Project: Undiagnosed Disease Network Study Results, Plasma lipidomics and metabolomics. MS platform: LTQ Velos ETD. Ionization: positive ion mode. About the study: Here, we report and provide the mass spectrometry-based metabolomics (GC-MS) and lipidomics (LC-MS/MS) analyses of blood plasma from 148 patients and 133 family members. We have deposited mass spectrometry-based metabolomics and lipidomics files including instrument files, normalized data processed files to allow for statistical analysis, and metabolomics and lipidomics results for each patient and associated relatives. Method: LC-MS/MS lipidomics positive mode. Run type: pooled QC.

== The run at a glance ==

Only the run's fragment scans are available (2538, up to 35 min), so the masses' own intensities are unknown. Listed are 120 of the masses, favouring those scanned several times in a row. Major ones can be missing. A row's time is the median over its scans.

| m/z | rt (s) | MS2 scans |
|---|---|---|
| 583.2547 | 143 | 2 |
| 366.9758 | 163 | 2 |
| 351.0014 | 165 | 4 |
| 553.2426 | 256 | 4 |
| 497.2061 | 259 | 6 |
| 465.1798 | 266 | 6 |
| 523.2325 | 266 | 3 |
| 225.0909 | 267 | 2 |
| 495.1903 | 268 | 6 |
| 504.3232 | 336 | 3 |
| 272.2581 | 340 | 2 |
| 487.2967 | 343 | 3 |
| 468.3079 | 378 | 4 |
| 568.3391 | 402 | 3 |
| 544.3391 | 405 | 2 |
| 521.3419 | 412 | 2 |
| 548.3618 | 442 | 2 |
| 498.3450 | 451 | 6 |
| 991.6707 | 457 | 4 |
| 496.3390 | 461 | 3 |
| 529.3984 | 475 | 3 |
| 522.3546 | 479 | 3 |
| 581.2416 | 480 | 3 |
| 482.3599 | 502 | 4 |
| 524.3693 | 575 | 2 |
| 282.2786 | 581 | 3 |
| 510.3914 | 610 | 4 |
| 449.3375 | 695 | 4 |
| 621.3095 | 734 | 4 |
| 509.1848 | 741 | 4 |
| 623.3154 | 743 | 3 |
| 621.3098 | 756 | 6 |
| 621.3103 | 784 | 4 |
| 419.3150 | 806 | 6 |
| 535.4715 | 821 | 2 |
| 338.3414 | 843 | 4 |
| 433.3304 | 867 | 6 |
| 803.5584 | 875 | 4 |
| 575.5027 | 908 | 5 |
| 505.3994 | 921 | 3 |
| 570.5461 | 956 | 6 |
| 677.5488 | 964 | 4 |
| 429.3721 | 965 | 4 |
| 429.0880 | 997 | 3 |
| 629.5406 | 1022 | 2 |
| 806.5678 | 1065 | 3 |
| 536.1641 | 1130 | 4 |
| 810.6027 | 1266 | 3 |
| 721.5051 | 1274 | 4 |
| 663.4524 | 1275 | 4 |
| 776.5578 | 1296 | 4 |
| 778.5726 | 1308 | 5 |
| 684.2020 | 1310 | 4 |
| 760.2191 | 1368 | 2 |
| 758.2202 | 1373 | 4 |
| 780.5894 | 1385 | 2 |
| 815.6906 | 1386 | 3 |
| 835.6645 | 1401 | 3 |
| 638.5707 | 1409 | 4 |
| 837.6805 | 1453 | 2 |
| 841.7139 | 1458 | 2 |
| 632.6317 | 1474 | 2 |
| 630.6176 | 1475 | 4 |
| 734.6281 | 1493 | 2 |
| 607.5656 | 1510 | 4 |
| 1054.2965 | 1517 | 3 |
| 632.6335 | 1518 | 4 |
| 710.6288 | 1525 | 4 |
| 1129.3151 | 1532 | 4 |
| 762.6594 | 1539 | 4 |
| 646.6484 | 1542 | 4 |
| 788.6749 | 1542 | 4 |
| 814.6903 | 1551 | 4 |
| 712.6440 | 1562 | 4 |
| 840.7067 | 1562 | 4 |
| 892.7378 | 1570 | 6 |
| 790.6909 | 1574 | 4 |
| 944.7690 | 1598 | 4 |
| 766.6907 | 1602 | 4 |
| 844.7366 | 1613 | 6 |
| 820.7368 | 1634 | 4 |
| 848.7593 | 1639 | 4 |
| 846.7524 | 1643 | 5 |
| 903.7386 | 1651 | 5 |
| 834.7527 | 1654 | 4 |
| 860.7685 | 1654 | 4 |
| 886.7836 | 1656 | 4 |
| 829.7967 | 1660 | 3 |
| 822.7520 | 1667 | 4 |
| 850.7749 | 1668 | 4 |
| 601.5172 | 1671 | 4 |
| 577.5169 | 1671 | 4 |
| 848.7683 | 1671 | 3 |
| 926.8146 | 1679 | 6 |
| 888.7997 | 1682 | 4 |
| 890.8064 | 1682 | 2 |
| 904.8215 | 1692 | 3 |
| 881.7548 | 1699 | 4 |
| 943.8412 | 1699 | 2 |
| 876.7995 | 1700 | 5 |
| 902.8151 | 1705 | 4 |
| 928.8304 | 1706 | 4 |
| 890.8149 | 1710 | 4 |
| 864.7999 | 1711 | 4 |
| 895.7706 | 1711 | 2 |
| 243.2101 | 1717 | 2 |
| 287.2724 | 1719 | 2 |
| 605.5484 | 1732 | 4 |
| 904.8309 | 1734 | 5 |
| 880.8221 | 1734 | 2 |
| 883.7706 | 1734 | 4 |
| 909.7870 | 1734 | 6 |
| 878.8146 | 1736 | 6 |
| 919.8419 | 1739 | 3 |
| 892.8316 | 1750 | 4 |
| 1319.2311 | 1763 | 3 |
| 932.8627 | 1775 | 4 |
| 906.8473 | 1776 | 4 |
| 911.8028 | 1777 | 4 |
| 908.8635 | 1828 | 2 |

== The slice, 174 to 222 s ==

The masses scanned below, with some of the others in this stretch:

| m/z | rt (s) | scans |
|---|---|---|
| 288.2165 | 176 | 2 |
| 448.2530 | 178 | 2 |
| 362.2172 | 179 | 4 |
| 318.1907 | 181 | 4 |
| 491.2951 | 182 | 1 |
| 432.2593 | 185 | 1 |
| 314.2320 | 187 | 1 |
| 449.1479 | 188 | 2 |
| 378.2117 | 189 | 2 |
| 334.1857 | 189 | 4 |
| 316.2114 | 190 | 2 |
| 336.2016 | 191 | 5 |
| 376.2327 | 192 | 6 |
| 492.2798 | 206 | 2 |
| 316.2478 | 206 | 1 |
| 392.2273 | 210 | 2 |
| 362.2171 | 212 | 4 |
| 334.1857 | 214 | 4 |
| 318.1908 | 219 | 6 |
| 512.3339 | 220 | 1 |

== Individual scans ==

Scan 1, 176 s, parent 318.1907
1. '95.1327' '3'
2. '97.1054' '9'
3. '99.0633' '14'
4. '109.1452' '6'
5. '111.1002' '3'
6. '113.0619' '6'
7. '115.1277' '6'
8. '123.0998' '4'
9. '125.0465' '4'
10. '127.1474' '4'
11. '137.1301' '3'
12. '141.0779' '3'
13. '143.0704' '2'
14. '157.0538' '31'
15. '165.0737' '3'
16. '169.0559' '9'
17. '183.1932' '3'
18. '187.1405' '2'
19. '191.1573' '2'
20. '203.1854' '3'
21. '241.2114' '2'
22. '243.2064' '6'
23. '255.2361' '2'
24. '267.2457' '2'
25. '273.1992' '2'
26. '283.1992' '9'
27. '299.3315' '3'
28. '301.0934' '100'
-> Ion formula C15H28NO6+; adduct and structure open. A better scan would help confirm this. Much of the strong signal is not assigned to this ion.

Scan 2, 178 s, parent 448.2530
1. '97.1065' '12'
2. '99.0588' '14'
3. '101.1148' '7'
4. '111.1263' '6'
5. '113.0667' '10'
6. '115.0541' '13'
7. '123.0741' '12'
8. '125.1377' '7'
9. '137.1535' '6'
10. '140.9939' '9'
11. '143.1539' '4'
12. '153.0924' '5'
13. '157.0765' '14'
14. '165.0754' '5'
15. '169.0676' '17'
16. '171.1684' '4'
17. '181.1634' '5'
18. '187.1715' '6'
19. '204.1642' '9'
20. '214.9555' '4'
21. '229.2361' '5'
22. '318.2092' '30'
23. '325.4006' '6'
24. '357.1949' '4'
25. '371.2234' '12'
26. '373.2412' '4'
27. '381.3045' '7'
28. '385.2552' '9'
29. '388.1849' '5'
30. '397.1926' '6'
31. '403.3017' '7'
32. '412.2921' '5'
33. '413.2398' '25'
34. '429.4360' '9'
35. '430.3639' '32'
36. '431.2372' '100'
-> By mass alone: 157.0765 C10H9N2+, 115.0541 C9H7+.

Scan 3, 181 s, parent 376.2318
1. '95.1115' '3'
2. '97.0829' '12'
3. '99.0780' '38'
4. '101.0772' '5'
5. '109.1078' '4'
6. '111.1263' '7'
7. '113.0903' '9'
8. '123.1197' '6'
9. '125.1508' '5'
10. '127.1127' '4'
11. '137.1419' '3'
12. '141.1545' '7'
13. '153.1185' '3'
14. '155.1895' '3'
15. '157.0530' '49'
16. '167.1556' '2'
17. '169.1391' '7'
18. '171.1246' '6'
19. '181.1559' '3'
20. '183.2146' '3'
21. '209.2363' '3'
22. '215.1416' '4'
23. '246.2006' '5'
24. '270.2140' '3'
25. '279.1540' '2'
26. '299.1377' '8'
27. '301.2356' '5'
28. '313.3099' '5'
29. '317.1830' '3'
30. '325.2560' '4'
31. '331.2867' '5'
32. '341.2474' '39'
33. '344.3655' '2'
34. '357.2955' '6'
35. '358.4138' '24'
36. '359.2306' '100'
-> Ion formula probably C18H34NO7+. A better scan would help confirm this. (p = 0.89).
Fragment ions: m/z 157.0530 C10H7NO+•

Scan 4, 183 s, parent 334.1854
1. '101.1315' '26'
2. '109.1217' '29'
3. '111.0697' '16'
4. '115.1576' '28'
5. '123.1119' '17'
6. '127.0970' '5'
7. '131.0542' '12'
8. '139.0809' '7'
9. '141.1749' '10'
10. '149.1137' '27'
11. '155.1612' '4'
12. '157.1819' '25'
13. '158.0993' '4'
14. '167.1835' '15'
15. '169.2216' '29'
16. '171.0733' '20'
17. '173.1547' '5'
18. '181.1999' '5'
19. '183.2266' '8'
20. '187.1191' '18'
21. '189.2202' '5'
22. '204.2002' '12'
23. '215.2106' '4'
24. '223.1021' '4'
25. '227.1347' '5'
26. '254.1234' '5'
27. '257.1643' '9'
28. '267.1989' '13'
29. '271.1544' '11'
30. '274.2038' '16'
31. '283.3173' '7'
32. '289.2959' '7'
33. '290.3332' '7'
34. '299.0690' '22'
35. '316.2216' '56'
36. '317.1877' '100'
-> Ion formula C15H28NO7+; adduct and structure open. A better scan would help confirm this. Much of the strong signal is not assigned to this ion.

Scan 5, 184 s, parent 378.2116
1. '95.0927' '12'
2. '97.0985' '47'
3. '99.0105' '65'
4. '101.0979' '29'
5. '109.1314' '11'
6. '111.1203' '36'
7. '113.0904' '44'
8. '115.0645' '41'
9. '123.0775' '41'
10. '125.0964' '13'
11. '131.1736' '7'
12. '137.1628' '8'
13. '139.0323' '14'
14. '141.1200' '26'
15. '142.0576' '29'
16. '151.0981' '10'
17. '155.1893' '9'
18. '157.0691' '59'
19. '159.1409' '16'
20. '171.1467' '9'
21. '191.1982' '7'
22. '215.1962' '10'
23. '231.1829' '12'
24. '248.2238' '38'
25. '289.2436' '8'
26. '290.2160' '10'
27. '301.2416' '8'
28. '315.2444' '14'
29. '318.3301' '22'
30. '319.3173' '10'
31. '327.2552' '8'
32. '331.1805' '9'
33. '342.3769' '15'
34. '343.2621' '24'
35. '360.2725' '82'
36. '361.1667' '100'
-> Ion formula probably C17H32NO8+. A better scan would help confirm this. Much of the strong signal is not assigned to this ion.

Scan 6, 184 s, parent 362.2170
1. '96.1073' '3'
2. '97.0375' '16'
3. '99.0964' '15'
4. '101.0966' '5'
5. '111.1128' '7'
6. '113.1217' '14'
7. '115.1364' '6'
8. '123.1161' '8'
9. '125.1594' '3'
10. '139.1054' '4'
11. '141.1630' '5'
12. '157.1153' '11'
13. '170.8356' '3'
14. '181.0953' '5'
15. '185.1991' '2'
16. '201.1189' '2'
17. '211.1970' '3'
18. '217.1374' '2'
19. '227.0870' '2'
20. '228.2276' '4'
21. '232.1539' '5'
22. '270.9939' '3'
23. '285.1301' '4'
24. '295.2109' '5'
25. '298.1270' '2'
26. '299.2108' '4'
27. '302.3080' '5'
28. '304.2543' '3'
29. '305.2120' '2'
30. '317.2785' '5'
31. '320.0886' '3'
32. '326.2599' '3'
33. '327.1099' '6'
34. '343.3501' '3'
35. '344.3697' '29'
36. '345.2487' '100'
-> Ion formula C17H32NO7+; adduct and structure open. A better scan would help confirm this. Much of the strong signal is not assigned to this ion.

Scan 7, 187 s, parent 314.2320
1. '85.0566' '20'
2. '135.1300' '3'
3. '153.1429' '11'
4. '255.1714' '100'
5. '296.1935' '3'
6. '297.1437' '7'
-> Ion formula probably C17H32NO4+. A better scan would help confirm this. Much of the strong signal is not assigned to this ion.

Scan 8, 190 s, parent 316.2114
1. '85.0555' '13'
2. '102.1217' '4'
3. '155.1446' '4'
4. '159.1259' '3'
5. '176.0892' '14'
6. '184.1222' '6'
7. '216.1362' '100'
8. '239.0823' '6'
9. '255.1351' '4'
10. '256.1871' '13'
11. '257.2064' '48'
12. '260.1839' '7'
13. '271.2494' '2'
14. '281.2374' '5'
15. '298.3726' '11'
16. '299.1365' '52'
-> Ion formula probably C16H30NO5+. A better scan would help confirm this.

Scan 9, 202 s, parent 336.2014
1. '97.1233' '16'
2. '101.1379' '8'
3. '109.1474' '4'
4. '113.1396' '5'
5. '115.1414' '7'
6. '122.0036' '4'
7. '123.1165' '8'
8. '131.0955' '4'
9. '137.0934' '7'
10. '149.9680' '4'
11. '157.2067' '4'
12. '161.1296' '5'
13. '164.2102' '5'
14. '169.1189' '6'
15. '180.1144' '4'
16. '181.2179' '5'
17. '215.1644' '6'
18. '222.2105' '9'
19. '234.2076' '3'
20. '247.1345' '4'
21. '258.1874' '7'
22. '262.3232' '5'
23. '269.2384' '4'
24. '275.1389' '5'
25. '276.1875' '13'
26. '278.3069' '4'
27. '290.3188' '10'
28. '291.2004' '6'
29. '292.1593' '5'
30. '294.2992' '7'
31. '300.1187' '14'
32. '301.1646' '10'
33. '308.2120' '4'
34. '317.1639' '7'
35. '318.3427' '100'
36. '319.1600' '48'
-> Ion formula probably C15H30NO7+. A better scan would help confirm this.

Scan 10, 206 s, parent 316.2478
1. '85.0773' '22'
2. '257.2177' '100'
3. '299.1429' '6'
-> Ion formula probably C17H34NO4+. A better scan would help confirm this. Much of the strong signal is not assigned to this ion.

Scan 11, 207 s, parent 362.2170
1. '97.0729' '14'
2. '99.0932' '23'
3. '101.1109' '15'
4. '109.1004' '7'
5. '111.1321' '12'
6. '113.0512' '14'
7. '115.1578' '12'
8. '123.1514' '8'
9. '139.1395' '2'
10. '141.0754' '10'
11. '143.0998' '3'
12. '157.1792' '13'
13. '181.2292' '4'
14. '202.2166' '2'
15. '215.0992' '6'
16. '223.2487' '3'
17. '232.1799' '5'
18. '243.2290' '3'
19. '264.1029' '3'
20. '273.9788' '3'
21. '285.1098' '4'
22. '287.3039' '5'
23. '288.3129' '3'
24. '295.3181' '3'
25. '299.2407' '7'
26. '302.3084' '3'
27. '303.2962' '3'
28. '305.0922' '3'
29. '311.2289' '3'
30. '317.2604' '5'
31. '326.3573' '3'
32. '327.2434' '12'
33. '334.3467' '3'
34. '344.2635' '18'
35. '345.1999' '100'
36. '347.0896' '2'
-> Ion formula C17H32NO7+; adduct and structure open. A better scan would help confirm this. Much of the strong signal is not assigned to this ion.

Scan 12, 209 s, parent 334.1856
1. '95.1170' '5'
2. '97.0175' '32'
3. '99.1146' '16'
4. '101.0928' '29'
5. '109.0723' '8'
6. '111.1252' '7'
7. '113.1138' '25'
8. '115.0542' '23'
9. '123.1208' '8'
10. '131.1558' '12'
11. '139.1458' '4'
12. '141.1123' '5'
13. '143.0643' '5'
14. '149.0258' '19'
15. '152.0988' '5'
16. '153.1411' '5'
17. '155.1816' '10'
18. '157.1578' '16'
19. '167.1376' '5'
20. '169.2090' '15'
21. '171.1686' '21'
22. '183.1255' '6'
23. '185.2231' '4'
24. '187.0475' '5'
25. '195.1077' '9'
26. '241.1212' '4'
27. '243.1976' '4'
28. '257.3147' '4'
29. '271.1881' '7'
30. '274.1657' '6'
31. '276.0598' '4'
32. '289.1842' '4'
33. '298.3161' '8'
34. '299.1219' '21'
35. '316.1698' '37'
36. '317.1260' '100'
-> Ion formula C15H28NO7+; adduct and structure open. A better scan would help confirm this. Much of the strong signal is not assigned to this ion.

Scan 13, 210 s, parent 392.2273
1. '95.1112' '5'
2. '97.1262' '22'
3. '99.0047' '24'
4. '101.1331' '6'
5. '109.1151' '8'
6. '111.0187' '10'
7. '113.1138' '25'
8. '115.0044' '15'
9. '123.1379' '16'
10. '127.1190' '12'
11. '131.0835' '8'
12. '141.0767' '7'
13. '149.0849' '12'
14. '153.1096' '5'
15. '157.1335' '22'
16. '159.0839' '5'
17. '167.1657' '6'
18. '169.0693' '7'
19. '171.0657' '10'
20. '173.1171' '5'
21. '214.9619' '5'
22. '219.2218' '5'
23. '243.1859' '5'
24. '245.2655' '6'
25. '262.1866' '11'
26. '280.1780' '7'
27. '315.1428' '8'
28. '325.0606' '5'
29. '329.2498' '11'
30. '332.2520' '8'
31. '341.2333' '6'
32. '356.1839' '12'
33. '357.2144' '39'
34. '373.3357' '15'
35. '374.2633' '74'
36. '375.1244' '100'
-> By mass alone: 173.1171 C9H17O3+, 157.1335 C8H17N2O+, 141.0767 C5H9N4O+, 111.0187 C4H3N2O2+, 101.1331 C7H17+.

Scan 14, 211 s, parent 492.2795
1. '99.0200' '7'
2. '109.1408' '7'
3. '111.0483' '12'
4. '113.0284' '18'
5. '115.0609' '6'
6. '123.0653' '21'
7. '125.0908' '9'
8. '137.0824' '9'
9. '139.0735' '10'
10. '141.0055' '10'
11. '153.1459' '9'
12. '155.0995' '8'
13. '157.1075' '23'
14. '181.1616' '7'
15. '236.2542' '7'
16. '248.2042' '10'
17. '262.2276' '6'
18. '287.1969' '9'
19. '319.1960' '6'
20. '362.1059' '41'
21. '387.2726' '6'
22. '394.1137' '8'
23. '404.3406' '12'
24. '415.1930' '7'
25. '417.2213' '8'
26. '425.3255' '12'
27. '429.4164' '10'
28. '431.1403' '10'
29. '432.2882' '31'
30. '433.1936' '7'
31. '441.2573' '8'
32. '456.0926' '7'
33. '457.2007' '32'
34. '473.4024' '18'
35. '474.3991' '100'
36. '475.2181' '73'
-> Ion formula C23H42NO10+; adduct and structure open. A better scan would help confirm this. Much of the strong signal is not assigned to this ion.

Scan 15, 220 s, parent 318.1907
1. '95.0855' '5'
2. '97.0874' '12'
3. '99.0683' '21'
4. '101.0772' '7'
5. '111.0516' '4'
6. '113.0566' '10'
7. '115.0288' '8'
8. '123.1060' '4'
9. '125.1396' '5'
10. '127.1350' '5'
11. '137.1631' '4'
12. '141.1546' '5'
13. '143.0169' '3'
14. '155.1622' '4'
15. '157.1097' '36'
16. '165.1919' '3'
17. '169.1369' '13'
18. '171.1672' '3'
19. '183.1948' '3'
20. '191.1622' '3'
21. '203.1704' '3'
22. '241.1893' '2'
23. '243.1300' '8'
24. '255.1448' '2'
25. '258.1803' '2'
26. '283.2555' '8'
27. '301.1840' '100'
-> Ion formula C15H28NO6+; adduct and structure open. A better scan would help confirm this. Much of the strong signal is not assigned to this ion.

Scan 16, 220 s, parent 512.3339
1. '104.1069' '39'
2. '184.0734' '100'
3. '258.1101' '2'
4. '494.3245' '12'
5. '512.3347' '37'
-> Tentatively the lipid LPC 16:0;O (C24H50NO8P, [M+H]+). (p = 0.99).
Fragment ions: m/z 512.3347 C24H51NO8P+ precursor; m/z 494.3245 C24H49NO7P+ (loss of H2O); m/z 184.0734 C5H15NO4P+; m/z 104.1069 C5H14NO+

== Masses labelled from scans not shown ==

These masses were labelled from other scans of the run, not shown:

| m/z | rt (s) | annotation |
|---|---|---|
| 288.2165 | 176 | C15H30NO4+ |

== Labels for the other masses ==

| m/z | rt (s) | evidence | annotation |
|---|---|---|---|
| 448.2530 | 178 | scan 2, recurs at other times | unknown (perhaps background, or a peak's tail) |
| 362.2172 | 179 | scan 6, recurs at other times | probably C17H32NO7+ (the spectrum may be mixed) (perhaps background, or a peak's tail) |
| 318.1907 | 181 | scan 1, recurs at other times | probably C15H28NO6+ (the spectrum may be mixed) (perhaps background, or a peak's tail) |
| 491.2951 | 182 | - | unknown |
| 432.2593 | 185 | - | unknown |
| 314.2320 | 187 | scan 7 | tentatively C17H32NO4+ (the spectrum may be mixed) |
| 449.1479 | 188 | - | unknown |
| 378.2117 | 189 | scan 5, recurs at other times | tentatively C17H32NO8+ (the spectrum may be mixed) (perhaps background, or a peak's tail) |
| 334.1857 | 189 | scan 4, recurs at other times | probably C15H28NO7+ (the spectrum may be mixed) (perhaps background, or a peak's tail) |
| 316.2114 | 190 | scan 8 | tentatively C16H30NO5+ |
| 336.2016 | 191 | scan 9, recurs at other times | tentatively C15H30NO7+ (perhaps background, or a peak's tail) |
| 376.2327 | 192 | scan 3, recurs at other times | tentatively C18H34NO7+ (perhaps background, or a peak's tail) |
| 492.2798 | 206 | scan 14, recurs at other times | probably C23H42NO10+ (the spectrum may be mixed) (perhaps background, or a peak's tail) |
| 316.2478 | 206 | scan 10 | tentatively C17H34NO4+ (the spectrum may be mixed) |
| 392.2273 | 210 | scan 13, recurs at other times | unknown (perhaps background, or a peak's tail) |
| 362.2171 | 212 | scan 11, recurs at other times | probably C17H32NO7+ (the spectrum may be mixed) (perhaps background, or a peak's tail) |
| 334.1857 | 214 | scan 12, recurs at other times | probably C15H28NO7+ (the spectrum may be mixed) (perhaps background, or a peak's tail) |
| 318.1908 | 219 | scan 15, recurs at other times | probably C15H28NO6+ (the spectrum may be mixed) (perhaps background, or a peak's tail) |
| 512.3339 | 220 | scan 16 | tentatively LPC 16:0;O, C24H50NO8P [M+H]+ |